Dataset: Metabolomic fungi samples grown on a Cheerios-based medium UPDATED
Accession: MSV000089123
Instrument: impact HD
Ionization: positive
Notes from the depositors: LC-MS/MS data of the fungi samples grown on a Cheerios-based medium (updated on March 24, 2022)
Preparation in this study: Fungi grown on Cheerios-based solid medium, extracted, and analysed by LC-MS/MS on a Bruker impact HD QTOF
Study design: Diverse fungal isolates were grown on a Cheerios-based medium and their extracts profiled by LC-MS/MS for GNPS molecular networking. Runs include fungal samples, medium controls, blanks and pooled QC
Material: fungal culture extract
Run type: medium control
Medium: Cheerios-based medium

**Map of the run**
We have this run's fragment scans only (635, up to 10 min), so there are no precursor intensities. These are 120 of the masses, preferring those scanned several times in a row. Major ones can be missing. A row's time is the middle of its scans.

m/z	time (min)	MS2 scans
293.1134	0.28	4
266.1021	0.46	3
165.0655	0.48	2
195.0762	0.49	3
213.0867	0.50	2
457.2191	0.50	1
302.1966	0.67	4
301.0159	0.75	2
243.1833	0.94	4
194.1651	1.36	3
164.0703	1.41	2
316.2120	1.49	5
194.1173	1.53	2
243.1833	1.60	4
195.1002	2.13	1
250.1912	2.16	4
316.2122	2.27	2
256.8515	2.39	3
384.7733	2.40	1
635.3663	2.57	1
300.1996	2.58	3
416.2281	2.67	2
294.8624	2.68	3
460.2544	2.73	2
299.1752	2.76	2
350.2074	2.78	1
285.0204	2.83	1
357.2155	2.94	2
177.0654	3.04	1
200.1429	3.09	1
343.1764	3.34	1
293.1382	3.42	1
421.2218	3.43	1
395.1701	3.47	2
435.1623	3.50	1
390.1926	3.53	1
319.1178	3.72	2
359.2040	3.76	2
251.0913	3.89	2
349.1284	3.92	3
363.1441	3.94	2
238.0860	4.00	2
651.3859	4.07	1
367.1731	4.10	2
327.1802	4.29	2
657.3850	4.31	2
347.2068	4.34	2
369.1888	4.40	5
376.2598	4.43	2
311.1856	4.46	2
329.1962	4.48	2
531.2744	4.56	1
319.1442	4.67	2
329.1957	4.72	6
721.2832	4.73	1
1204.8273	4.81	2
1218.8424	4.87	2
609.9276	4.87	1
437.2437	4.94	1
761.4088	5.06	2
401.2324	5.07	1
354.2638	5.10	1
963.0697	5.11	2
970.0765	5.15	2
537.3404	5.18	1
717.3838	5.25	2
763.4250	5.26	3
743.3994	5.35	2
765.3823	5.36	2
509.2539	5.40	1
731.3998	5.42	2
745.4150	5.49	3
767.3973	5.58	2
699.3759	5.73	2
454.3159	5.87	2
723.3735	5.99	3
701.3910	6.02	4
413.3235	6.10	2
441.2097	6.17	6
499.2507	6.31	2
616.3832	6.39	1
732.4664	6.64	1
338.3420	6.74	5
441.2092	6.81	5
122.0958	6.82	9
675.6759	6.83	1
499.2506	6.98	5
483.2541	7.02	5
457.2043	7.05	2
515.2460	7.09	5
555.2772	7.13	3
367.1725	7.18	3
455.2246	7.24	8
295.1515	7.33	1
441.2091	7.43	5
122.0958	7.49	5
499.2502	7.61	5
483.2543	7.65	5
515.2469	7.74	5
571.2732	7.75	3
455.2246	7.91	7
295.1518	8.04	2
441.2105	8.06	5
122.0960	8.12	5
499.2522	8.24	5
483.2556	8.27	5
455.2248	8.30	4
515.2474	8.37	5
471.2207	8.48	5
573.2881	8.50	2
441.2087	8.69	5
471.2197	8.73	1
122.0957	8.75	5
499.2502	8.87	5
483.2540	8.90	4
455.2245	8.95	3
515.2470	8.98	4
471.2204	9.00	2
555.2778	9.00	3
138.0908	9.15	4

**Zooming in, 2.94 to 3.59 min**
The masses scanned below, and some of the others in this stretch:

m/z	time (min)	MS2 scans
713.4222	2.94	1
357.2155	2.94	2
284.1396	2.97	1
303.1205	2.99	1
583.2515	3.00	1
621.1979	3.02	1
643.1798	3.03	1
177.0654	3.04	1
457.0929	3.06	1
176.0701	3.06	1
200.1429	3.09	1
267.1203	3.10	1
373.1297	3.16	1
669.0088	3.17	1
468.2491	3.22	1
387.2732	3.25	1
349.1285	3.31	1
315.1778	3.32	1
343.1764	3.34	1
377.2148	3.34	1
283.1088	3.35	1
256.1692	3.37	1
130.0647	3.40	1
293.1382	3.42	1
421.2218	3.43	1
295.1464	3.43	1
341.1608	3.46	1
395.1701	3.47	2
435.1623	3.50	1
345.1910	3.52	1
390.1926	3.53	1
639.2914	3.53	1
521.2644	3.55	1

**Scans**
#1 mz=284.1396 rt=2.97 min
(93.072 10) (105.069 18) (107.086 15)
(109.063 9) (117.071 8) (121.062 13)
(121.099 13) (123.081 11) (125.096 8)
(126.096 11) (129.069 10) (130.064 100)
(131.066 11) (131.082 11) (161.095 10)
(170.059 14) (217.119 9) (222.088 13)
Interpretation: [M+H]+ of C16H17N3O2; a weak lead is cyclo(L-Trp-L-Pro), O=C1NC(Cc2c[nH]c3ccccc23)C(=O)N2CCCC12 or something close to it. Estimated probability 0.56.
Annotated peaks: 170.059: C11H8NO+ | 161.095: C11H13O+ | 130.064: C9H8N+ | 129.069: C10H9+ | 125.096: C8H13O+ | 121.062: C6H7N3+• | 107.086: C8H11+ | 105.069: C8H9+

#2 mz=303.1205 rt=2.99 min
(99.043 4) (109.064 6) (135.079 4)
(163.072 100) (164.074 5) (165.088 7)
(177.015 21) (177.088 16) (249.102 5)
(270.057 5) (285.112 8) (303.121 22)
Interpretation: Ion formula C15H20NaO5+; adduct and structure open. Estimated probability 0.91.
Annotated peaks: 303.121: C15H20NaO5+ precursor | 177.088: C9H14NaO2+ | 177.015: C7H6NaO4+ | 165.088: C8H14NaO2+ | 163.072: C8H12NaO2+ | 135.079: C9H11O+ | 109.064: C7H9O+ | 99.043: C5H7O2+

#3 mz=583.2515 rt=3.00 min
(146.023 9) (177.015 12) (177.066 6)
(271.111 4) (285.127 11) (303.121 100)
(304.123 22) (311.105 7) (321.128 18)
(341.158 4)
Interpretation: Tentative composition C30H40NaO10+. Estimated probability 0.80.
Annotated peaks: 341.158: C17H25O7+ | 285.127: C21H17O+ | 271.111: C20H15O+ | 177.015: C7H6NaO4+

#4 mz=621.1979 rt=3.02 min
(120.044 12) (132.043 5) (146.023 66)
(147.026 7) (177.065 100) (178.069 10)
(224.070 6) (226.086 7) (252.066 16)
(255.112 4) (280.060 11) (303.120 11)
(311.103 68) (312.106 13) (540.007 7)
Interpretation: Tentative composition C34H29N4O8+. Estimated probability 0.75.
Annotated peaks: 311.103: C17H15N2O4+ | 280.060: C16H10NO4+ | 255.112: C15H15N2O2+ | 252.066: C15H10NO3+ | 226.086: C14H12NO2+ | 224.070: C14H10NO2+ | 177.065: C9H9N2O2+ | 132.043: C8H6NO+ | 120.044: C7H6NO+

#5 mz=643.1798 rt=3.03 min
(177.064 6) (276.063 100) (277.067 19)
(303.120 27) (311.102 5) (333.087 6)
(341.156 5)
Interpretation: Tentative composition C34H28N4NaO8+. This ion alone may not settle the call. Estimated probability 0.74.
Annotated peaks: 276.063: C15H11NNaO3+

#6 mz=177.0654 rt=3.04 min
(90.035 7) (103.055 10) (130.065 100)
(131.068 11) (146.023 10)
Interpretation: Tentative composition C9H9N2O2+.

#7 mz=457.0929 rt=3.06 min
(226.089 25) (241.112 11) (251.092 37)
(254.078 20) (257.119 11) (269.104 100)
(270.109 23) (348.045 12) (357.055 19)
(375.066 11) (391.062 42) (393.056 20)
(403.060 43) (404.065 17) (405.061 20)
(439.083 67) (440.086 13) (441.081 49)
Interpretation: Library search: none. No confident formula. Neutral losses: H2O to 439.083, 3 H2O to 403.060.

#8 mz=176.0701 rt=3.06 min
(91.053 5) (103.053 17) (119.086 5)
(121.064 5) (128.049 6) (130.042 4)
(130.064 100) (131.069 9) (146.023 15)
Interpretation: Likely Indole-3-acetic acid, O=C(O)Cc1c[nH]c2ccccc12 (C10H9NO2, [M+H]+). Estimated probability 0.74.
Chance of each structure for C10H9NO2 [M+H]+: 0.74 Indole-3-acetic acid, O=C(O)Cc1c[nH]c2ccccc12 | 0.26 something else
Annotated peaks: 130.064: C9H8N+ indolylmethyl (quinolinium) | 128.049: C9H6N+ (loss of CH4O2) | 121.064: C8H9O+ (loss of C2HNO) | 103.053: C8H7+ (loss of C2H3NO2)

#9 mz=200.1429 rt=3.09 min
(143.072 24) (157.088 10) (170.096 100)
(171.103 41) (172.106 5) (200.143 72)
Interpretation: Ion C14H18N+, likely [M+H]+ of C14H17N; structure open. Estimated probability 0.98.
Annotated peaks: 200.143: C14H18N+ precursor | 171.103: C12H13N+• | 170.096: C12H12N+ (loss of C2H6) | 157.088: C11H11N+• | 143.072: C10H9N+•

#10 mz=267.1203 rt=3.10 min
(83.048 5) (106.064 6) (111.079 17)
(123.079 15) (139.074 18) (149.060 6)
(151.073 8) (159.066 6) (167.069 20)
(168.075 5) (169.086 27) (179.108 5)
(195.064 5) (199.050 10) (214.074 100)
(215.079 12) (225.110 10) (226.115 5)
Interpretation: Tentative composition C12H20NaO5+. This ion alone may not settle the call. Some main peaks are unassigned, so the spectrum may be mixed.

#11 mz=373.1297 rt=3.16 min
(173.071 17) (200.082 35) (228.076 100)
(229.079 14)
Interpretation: [M+H]+ of C21H16N4O3; best candidate, uncertain: Alantrypinone, CC12NC(=O)C(CC13C(=O)Nc1ccccc13)n1c2nc2ccccc2c1=O. Estimated probability 0.60.
Chance of each structure for C21H16N4O3 [M+H]+: 0.60 Alantrypinone, CC12NC(=O)C(CC13C(=O)Nc1ccccc13)n1c2nc2ccccc2c1=O | 0.40 something else
Annotated peaks: 228.076: C12H10N3O2+ | 200.082: C11H10N3O+ | 173.071: C10H9N2O+

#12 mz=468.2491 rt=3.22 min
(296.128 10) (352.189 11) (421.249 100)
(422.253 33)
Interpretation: Ion C26H34N3O5+, likely [M+H]+ of C26H33N3O5; structure open.

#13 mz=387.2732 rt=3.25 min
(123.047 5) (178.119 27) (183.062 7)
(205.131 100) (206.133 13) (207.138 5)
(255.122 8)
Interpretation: Ion formula C20H36N4NaO2+; adduct and structure open. Estimated probability 0.98.
Annotated peaks: 205.131: C10H18N2NaO+ | 178.119: C9H17NNaO+

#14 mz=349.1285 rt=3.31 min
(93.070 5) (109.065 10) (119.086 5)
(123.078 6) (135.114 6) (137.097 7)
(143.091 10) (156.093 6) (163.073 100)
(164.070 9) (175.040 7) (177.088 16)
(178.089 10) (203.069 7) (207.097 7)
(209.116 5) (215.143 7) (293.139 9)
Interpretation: Tentative composition C18H21O7+. The call may need more than this one scan. Some main peaks are unassigned, so the spectrum may be mixed.

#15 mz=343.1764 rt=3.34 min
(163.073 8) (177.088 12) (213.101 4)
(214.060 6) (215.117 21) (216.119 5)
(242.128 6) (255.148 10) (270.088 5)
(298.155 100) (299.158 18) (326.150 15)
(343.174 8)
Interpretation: [M+H]+ of C18H22N4O3; a weak lead is Polonimide C, CC(C)CC1NC(=O)C(CCC(N)=O)n2c1nc1ccccc1c2=O or something close to it. Estimated probability 0.51.
Chance of each structure for C18H22N4O3 [M+H]+: 0.41 Polonimide C, CC(C)CC1NC(=O)C(CCC(N)=O)n2c1nc1ccccc1c2=O | 0.21 CCC(C)C1NC(=O)C(CCC(N)=O)n2c1nc1ccccc1c2=O | 0.38 something else
Annotated peaks: 343.174: C18H23N4O3+ precursor | 326.150: C18H20N3O3+ (loss of NH3) | 298.155: C17H20N3O2+ (loss of CH3NO) | 270.088: C14H12N3O3+ (loss of C4H11N) | 255.148: C16H19N2O+ (loss of C2H4N2O2) | 242.128: C14H16N3O+ | 215.117: C13H15N2O+ | 214.060: C11H8N3O2+ | 213.101: C13H13N2O+

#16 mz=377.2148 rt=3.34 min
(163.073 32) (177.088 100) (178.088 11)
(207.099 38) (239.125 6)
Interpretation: C14H28N6O6, [M+H]+, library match (level 2). SMILES OCN(COC)c1nc(N(COC)COC)nc(N(COC)COC)n1.
Annotated peaks: 207.099: C8H11N6O+ | 177.088: C7H9N6+ | 163.073: C6H7N6+

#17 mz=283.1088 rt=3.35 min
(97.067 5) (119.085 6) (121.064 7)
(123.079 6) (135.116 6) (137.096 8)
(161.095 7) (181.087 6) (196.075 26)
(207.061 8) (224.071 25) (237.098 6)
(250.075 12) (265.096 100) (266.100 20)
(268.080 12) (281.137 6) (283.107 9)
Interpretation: Ion C16H15N2O3+, likely [M+H]+ of C16H14N2O3; structure open. This scan alone may not settle the call. Estimated probability 0.77.
Annotated peaks: 283.107: C16H15N2O3+ precursor | 265.096: C16H13N2O2+ (loss of H2O) | 224.071: C14H10NO2+ (loss of C2H5NO) | 196.075: C13H10NO+ (loss of C3H5NO2) | 121.064: C8H9O+ | 119.085: C9H11+

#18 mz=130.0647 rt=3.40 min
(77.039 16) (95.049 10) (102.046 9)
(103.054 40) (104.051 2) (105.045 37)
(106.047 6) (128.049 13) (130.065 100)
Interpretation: Ion formula C9H8N+; adduct and structure open. This scan alone may not settle the call.

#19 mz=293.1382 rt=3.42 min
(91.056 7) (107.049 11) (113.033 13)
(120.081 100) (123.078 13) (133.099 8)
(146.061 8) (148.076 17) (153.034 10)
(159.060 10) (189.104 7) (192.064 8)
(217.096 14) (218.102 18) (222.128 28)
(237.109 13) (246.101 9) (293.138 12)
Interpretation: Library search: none. No confident formula. By mass alone: 120.081 C8H10N+, 107.049 C7H7O+. Often a marker: 120.081 (phenylalanine immonium); isomers are possible.

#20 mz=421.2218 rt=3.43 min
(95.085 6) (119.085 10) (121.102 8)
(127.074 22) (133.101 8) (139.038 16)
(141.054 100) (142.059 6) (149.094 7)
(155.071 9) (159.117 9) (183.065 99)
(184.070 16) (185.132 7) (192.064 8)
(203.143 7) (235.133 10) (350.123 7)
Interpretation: Ion C23H33O7+, likely [M+H]+ of C23H32O7; structure open. Estimated probability 0.80.
Chance of each structure for C23H32O7 [M+H]+: 0.06 Norpenicyrone, COc1cc(=O)oc(C(C)(O)C=C(C)C(O)C(C)=CC2(C)OC(C)C3(C)OC23)c1C | 0.05 COc1cc(=O)oc(C(C)(O)C(O)C(C)=CC(C)=CC2(C)OC(C)C3(C)OC23)c1C | 0.89 something else
Annotated peaks: 235.133: C14H19O3+ | 203.143: C14H19O+ | 185.132: C14H17+ | 183.065: C9H11O4+ | 159.117: C12H15+ | 155.071: C8H11O3+ | 141.054: C7H9O3+ | 139.038: C7H7O3+ | 133.101: C10H13+ | 127.074: C7H11O2+ | 121.102: C9H13+ | 119.085: C9H11+ | 95.085: C7H11+

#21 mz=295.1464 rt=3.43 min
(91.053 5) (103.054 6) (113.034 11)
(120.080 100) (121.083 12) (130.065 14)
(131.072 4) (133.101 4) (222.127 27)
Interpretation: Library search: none. No confident formula. By mass alone: 130.065 C9H8N+, 120.080 C8H10N+, 113.034 C4H5N2O2+, 103.054 C8H7+. Often a marker: 120.080 (phenylalanine immonium); isomers are possible.

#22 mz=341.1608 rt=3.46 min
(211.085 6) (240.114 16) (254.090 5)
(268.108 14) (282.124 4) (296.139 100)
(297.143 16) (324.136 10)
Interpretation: [M+H]+ of C18H20N4O3; best candidate, uncertain: aurantiomide C, CC(C)C=C1NC(=O)C(CCC(N)=O)n2c1nc1ccccc1c2=O. Estimated probability 0.55.
Chance of each structure for C18H20N4O3 [M+H]+: 0.55 aurantiomide C, CC(C)C=C1NC(=O)C(CCC(N)=O)n2c1nc1ccccc1c2=O | 0.45 something else
Annotated peaks: 296.139: C17H18N3O2+ (loss of CH3NO) | 268.108: C15H14N3O2+ (loss of C3H7NO) | 211.085: C13H11N2O+

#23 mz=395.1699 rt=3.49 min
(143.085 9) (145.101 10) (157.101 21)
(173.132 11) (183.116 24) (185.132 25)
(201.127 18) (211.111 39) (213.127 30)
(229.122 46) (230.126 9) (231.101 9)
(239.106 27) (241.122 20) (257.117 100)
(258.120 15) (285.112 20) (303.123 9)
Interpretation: Ion C20H27O8+, likely [M+H]+ of C20H26O8; structure open. Estimated probability 0.97.
Chance of each structure for C20H26O8 [M+H]+: 0.13 C=C1CC2OC(=O)C(C)C2C(CC(=O)O)(C(=O)OC)C1CCC(C)=CC(=O)O | 0.11 pseudolaric acid B3, COC(=O)C1=CCC23CCC(C(C)(CCC(=O)O)OC2=O)C3(OC(C)=O)CC1 | 0.76 something else
Annotated peaks: 303.123: C17H19O5+ (loss of C3H8O3) | 285.112: C17H17O4+ | 257.117: C16H17O3+ | 241.122: C16H17O2+ | 231.101: C14H15O3+ | 229.122: C15H17O2+ | 213.127: C15H17O+ | 211.111: C15H15O+ | 201.127: C14H17O+ | 185.132: C14H17+ | 183.116: C14H15+ | 173.132: C13H17+ | 157.101: C12H13+ | 145.101: C11H13+ | 143.085: C11H11+

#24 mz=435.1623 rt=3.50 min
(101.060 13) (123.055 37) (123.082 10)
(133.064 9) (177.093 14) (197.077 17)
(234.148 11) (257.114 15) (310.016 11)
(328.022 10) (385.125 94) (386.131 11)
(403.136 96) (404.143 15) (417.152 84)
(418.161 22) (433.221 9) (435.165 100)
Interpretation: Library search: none. Formula candidates: C18H23N6O7+ 0.28. Neutral losses: CH4O to 403.136. By mass alone: 123.055 C6H7N2O+.

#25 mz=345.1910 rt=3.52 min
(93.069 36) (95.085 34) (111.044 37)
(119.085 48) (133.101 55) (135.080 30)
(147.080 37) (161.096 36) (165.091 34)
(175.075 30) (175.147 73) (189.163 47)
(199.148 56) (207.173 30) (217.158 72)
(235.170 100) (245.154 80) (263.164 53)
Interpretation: Ion C17H29O7+, likely [M+H]+ of C17H28O7; structure open. Estimated probability 0.98.
Chance of each structure for C17H28O7 [M+H]+: 0.10 3-hydroxytetradec-13-ene-1,3,4-tricarboxylic acid, C=CCCCCCCCCC(C(=O)O)C(O)(CCC(=O)O)C(=O)O | 0.06 O=C1CCC(C(=O)O)(C(CCCCCCCCCCO)C(=O)O)O1 | 0.03 O=C(O)CCCCCCCCCCC(=O)CC(CC(=O)O)C(=O)O (in silico) | 0.81 something else
Annotated peaks: 263.164: C16H23O3+ | 245.154: C16H21O2+ | 235.170: C15H23O2+ | 217.158: C15H21O+ | 207.173: C14H23O+ | 199.148: C15H19+ | 189.163: C14H21+ | 175.147: C13H19+ | 175.075: C11H11O2+ | 165.091: C10H13O2+ | 161.096: C11H13O+ | 147.080: C10H11O+ | 135.080: C9H11O+ | 133.101: C10H13+ | 119.085: C9H11+ | 111.044: C6H7O2+ | 95.085: C7H11+ | 93.069: C7H9+

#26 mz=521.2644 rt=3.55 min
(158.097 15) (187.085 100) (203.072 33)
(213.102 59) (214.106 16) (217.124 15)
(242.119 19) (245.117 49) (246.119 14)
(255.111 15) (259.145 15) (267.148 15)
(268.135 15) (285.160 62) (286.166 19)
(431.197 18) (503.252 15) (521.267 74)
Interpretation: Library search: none. No confident formula. Neutral losses: H2O to 503.252.

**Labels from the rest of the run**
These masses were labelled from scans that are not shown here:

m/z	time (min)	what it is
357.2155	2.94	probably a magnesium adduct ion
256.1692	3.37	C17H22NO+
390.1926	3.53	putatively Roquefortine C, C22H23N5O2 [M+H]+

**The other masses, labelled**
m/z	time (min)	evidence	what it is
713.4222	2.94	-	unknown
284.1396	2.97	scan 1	tentatively cyclo(L-Trp-L-Pro) or an isomer, C16H17N3O2 [M+H]+
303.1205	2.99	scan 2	C15H20NaO5+
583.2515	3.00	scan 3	tentatively C30H40NaO10+
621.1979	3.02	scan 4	tentatively C34H29N4O8+
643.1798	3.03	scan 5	tentatively C34H28N4NaO8+
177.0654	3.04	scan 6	tentatively C9H9N2O2+
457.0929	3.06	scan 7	unknown
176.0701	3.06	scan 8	likely Indole-3-acetic acid, C10H9NO2 [M+H]+
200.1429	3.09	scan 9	probably C14H17N [M+H]+
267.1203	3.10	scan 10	tentatively C12H20NaO5+ (the spectrum may be mixed)
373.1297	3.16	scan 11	tentatively Alantrypinone, C21H16N4O3 [M+H]+
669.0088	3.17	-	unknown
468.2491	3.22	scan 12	probably C26H33N3O5 [M+H]+
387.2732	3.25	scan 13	C20H36N4NaO2+
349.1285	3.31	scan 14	tentatively C18H21O7+ (the spectrum may be mixed)
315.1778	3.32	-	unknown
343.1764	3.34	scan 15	tentatively Polonimide C or an isomer, C18H22N4O3 [M+H]+
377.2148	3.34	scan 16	putatively COCN(CO)c1nc(N(COC)COC)nc(N(COC)COC)n1, C14H28N6O6 [M+H]+, usually a lab contaminant
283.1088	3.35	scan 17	probably C16H14N2O3 [M+H]+
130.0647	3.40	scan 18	probably C9H8N+
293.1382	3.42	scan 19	unknown
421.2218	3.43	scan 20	probably C23H32O7 [M+H]+
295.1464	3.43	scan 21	unknown
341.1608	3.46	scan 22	tentatively aurantiomide C, C18H20N4O3 [M+H]+
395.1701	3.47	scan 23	probably C20H26O8 [M+H]+
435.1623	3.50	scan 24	unknown
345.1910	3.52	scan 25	probably C17H28O7 [M+H]+
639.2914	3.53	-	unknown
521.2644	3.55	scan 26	unknown